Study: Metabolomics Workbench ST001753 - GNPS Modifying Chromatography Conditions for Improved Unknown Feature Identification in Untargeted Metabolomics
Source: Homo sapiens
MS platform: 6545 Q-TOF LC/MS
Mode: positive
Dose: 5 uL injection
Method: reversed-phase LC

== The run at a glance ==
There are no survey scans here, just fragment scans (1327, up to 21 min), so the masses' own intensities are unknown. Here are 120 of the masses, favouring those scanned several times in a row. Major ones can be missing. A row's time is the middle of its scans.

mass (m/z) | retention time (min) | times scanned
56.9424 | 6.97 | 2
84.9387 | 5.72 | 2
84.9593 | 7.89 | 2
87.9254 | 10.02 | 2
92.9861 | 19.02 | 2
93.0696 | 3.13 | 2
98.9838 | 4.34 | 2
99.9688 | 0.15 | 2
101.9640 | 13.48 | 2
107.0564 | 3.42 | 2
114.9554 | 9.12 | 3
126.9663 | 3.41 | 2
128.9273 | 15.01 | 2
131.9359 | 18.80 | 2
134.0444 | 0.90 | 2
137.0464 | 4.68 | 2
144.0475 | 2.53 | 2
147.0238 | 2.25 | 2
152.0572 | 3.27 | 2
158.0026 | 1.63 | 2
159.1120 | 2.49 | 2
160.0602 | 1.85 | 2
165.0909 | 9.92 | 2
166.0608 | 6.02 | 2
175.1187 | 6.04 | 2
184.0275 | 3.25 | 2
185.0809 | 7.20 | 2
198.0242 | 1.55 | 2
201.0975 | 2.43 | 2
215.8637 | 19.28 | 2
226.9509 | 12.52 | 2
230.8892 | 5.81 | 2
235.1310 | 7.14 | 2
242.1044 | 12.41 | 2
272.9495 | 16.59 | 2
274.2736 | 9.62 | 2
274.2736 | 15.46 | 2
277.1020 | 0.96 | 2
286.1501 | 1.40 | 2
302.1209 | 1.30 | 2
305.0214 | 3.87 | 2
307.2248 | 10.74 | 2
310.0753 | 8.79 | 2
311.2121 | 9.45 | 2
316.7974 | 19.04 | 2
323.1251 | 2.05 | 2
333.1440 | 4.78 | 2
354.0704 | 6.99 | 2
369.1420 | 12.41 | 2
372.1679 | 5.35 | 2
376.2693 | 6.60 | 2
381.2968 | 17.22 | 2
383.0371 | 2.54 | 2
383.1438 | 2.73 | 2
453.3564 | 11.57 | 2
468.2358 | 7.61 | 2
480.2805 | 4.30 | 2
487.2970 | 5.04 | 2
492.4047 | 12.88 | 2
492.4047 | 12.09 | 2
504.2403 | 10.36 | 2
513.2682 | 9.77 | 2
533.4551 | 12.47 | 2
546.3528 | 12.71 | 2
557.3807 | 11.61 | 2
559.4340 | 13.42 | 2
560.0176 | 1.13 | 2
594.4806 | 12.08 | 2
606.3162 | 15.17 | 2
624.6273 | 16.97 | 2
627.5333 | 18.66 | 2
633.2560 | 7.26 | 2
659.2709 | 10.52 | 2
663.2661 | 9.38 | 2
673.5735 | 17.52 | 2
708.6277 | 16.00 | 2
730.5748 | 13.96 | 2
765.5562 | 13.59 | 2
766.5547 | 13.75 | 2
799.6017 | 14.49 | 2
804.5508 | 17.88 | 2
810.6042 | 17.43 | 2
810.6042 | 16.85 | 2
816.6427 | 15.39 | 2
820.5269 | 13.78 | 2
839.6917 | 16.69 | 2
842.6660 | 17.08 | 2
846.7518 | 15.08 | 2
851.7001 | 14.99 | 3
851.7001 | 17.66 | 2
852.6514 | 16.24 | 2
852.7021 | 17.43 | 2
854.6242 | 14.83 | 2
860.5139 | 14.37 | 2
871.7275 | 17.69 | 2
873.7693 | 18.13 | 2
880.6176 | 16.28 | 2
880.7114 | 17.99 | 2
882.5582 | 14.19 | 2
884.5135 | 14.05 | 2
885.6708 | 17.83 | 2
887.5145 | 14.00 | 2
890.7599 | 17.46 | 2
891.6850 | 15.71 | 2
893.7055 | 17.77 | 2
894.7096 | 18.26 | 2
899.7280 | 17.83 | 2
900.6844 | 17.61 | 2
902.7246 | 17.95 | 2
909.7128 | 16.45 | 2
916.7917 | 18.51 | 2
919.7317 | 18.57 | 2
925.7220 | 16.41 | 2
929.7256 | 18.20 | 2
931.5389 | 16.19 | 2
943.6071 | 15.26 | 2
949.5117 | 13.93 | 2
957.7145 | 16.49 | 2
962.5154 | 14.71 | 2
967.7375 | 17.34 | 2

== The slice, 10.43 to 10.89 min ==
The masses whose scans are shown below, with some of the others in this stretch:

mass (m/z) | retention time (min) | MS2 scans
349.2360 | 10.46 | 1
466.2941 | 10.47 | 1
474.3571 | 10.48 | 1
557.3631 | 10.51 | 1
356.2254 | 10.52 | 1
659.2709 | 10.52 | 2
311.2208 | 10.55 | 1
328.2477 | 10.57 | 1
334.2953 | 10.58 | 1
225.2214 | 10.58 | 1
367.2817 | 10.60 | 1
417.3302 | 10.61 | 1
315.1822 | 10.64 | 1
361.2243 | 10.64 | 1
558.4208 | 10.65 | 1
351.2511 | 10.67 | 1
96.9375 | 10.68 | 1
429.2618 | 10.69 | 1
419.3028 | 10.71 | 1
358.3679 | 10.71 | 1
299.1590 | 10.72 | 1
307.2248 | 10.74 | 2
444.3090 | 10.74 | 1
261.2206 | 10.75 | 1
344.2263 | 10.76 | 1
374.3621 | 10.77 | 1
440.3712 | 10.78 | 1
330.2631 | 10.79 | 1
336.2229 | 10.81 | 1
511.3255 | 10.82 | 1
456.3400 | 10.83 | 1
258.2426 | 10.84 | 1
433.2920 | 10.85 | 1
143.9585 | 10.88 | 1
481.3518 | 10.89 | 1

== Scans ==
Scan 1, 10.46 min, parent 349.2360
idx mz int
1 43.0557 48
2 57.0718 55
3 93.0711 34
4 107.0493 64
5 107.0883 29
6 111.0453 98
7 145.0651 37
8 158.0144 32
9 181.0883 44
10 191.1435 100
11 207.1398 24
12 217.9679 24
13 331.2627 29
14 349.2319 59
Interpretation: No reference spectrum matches. No confident formula.

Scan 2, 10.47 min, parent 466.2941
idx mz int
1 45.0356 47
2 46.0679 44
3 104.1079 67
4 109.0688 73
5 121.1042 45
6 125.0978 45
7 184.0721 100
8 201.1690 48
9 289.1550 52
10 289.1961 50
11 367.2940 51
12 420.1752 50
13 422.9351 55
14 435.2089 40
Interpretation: lysophosphatidylcholine; LPC 14:1; C22H44NO7P; [M+H]+. The chain is known only by its carbons and double bonds.
Peak assignments: 104.1079 C5H14NO+; 184.0721 C5H15NO4P+; 289.1550 C14H26O4P+; 367.2940 C19H44O4P+

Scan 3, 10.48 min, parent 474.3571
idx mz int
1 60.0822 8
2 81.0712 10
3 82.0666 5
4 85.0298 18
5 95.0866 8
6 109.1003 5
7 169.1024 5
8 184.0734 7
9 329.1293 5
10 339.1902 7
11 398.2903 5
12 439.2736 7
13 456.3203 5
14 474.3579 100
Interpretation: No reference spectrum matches. No confident formula. Small ions: 95.0866 C7H11+.

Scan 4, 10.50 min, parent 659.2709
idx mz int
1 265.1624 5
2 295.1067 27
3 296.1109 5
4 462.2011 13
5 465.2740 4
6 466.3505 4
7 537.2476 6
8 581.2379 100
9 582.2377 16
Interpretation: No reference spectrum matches. Ranked ion formulas (unconfirmed): C35H39N4O9+ 0.21.

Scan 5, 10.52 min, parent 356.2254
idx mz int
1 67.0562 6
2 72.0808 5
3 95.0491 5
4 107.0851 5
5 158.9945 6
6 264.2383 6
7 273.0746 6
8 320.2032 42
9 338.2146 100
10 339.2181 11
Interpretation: Ion formula probably C19H34NO3S+.
Peak assignments: 72.0808 C4H10N+; 95.0491 C6H7O+; 107.0851 C8H11+; 320.2032 C19H30NOS+; 338.2146 C19H32NO2S+

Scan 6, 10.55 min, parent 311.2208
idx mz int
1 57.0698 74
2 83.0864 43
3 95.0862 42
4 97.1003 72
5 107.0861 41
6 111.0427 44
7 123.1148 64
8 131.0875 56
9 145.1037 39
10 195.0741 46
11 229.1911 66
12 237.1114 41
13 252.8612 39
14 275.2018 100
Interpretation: Ion formula probably C18H31O4+.

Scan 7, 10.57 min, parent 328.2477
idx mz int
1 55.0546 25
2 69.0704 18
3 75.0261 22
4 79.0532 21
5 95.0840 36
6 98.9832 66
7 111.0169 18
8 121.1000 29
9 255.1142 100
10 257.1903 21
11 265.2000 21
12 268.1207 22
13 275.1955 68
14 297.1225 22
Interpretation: Ion formula probably C18H34NO4+. Another ion of the same compound would help confirm this. Much of the strong signal is not assigned to this ion.

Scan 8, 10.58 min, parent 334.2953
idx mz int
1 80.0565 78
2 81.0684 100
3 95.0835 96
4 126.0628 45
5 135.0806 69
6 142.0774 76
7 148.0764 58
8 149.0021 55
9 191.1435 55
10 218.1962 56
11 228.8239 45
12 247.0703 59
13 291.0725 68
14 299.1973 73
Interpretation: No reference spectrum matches. No confident formula.

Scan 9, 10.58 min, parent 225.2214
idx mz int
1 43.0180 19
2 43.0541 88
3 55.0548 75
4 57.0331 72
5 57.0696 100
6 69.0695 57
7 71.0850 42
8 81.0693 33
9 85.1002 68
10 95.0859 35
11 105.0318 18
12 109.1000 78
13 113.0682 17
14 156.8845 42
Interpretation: Ion C15H29O+, likely [M+H]+ of C15H28O; structure open.
Peak assignments: 43.0180 C2H3O+; 43.0541 C3H7+; 55.0548 C4H7+; 57.0331 C3H5O+; 57.0696 C4H9+; 69.0695 C5H9+; 71.0850 C5H11+; 81.0693 C6H9+; 85.1002 C6H13+; 95.0859 C7H11+; 109.1000 C8H13+

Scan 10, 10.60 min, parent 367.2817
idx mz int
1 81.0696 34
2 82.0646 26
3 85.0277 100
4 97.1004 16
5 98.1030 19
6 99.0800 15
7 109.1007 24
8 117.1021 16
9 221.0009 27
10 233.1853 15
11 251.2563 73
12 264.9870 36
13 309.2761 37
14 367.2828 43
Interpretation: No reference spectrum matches. No confident formula. Small ions: 117.1021 C5H13N2O+, 109.1007 C8H13+, 97.1004 C7H13+, 82.0646 C5H8N+, 81.0696 C6H9+.

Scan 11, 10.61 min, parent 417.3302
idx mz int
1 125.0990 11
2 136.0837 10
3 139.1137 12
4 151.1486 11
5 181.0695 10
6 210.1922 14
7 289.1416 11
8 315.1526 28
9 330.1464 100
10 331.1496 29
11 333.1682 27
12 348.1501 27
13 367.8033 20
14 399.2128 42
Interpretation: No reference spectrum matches. No confident formula. Small ions: 151.1486 C11H19+.

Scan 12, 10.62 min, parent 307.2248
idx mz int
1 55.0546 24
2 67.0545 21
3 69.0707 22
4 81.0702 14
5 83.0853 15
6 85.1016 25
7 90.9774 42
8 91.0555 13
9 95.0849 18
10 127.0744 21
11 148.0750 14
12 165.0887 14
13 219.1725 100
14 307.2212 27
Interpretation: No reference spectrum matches. No confident formula. Small ions: 95.0849 C7H11+, 85.1016 C6H13+, 83.0853 C6H11+, 81.0702 C6H9+, 69.0707 C5H9+, 67.0545 C5H7+, 55.0546 C4H7+.

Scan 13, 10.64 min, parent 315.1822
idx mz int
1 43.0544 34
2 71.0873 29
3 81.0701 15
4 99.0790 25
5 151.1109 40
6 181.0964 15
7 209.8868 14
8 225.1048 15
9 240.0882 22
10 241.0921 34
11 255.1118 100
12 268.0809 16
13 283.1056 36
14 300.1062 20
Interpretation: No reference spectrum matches. No confident formula. Small ions: 81.0701 C6H9+, 43.0544 C3H7+.

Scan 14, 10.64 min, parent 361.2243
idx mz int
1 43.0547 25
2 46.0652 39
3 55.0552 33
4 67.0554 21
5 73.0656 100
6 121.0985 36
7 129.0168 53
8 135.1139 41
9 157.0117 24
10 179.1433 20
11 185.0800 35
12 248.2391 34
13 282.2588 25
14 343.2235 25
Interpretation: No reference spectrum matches. No confident formula. Small ions: 73.0656 C4H9O+, 55.0552 C4H7+, 46.0652 C2H8N+, 43.0547 C3H7+.

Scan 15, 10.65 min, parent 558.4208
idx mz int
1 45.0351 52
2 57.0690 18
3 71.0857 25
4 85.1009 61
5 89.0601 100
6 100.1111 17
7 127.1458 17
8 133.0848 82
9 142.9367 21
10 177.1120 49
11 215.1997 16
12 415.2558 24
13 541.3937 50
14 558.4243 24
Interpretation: The ion is C27H60NO10+.
Peak assignments: 57.0690 C4H9+; 71.0857 C5H11+; 85.1009 C6H13+; 89.0601 C4H9O2+; 133.0848 C6H13O3+; 177.1120 C8H17O4+; 215.1997 C13H27O2+; 415.2558 C18H39O10+; 541.3937 C27H57O10+; 558.4243 C27H60NO10+ precursor

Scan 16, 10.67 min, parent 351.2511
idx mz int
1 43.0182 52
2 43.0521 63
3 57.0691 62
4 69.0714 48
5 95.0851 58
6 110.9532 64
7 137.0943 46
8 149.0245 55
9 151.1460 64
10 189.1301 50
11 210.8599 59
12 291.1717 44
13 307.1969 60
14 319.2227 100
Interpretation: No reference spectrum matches. No confident formula. Neutral losses: CH4O to 319.2227. Small ions: 95.0851 C7H11+, 57.0691 C4H9+, 43.0182 C2H3O+.

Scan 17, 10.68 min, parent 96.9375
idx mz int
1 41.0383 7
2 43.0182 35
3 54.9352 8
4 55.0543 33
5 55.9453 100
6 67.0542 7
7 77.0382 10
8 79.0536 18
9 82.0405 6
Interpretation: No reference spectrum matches. No confident formula.

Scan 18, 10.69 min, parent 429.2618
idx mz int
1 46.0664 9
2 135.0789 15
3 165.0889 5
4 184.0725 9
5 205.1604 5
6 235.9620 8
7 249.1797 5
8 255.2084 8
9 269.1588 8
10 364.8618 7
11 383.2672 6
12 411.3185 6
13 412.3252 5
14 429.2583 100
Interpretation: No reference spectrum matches. No confident formula.

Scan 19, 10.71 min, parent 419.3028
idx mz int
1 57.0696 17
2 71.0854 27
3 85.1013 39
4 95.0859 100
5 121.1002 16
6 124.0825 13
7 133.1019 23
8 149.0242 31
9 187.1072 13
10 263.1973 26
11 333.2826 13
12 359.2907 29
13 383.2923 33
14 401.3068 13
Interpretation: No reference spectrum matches. No confident formula. Small ions: 133.1019 C10H13+, 95.0859 C7H11+, 85.1013 C6H13+, 71.0854 C5H11+, 57.0696 C4H9+.

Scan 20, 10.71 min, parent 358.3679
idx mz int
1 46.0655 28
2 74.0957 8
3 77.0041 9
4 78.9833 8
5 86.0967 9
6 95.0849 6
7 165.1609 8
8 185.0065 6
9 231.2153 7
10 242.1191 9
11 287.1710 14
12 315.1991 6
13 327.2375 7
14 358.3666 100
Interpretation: Ion formula probably C22H48NO2+.

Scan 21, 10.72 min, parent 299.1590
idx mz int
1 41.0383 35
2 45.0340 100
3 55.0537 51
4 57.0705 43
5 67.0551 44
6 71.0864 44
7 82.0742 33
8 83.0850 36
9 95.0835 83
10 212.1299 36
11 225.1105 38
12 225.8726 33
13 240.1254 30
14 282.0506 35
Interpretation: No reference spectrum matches. No confident formula. Small ions: 83.0850 C6H11+, 71.0864 C5H11+, 67.0551 C5H7+, 57.0705 C4H9+, 55.0537 C4H7+, 45.0340 C2H5O+, 41.0383 C3H5+.

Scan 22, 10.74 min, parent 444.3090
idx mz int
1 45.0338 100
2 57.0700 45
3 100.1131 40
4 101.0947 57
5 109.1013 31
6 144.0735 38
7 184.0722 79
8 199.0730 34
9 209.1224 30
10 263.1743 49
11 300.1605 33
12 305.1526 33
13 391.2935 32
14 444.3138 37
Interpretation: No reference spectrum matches. No confident formula. Small ions: 109.1013 C8H13+, 100.1131 C6H14N+, 57.0700 C4H9+, 45.0338 C2H5O+.

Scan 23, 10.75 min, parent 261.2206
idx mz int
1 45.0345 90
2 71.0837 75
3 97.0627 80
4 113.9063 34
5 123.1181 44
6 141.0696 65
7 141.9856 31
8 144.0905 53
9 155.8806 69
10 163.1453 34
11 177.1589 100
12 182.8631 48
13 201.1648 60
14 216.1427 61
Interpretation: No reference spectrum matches. No confident formula. Small ions: 45.0345 C2H5O+.

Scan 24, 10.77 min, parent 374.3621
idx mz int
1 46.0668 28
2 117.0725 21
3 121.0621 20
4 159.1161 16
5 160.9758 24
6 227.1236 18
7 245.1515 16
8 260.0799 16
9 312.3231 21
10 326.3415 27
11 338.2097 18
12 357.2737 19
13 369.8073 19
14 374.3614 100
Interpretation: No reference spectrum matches. No confident formula. Small ions: 159.1161 C12H15+.

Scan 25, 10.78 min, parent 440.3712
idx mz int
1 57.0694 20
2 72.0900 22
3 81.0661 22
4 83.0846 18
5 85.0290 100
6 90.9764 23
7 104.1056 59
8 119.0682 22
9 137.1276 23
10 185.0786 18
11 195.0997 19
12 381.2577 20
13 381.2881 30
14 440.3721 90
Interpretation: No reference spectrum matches. No confident formula. Small ions: 85.0290 C4H5O2+, 83.0846 C6H11+, 57.0694 C4H9+.

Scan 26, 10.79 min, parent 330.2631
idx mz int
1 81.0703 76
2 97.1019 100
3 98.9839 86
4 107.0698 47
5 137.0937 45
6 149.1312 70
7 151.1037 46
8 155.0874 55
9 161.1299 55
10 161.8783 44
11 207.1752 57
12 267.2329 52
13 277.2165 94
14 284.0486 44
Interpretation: Ion formula probably C18H36NO4+. Much of the strong signal is not assigned to this ion.

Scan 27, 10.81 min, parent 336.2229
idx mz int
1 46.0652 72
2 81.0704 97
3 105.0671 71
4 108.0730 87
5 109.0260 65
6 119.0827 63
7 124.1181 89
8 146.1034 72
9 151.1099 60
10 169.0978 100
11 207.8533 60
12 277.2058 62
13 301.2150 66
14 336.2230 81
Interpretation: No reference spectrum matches. No confident formula. Small ions: 81.0704 C6H9+, 46.0652 C2H8N+.

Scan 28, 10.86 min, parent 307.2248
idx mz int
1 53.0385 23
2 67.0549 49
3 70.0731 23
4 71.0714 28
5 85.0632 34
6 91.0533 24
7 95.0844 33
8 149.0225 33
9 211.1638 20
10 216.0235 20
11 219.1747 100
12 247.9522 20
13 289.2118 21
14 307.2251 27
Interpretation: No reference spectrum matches. No confident formula. Small ions: 67.0549 C5H7+, 53.0385 C4H5+.

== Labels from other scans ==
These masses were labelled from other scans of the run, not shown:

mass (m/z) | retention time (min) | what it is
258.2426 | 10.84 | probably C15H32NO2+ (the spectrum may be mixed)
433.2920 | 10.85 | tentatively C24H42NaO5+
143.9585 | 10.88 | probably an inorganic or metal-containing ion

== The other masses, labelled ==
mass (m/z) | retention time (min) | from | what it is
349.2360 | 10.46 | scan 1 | no label
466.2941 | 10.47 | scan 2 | LPC 14:1, C22H44NO7P [M+H]+
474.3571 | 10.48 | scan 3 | no label
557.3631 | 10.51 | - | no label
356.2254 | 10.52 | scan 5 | tentatively C19H34NO3S+
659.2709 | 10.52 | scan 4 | no label
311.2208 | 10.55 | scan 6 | tentatively C18H31O4+
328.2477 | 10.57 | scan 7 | tentatively C18H34NO4+ (the spectrum may be mixed)
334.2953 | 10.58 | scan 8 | no label
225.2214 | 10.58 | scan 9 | probably C15H28O [M+H]+
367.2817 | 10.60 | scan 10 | no label
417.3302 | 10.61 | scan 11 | no label
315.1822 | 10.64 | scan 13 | no label
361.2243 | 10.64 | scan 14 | no label
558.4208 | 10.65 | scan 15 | C27H60NO10+
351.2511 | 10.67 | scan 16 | no label
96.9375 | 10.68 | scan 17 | no label
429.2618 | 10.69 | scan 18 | no label
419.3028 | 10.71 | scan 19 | no label
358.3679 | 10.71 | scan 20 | tentatively C22H48NO2+
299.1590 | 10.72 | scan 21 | no label
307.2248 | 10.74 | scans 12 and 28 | no label
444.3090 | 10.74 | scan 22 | no label
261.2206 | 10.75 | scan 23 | no label
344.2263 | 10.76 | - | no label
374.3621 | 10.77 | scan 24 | no label
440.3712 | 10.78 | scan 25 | no label
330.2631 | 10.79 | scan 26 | tentatively C18H36NO4+ (the spectrum may be mixed)
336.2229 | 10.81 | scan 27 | no label
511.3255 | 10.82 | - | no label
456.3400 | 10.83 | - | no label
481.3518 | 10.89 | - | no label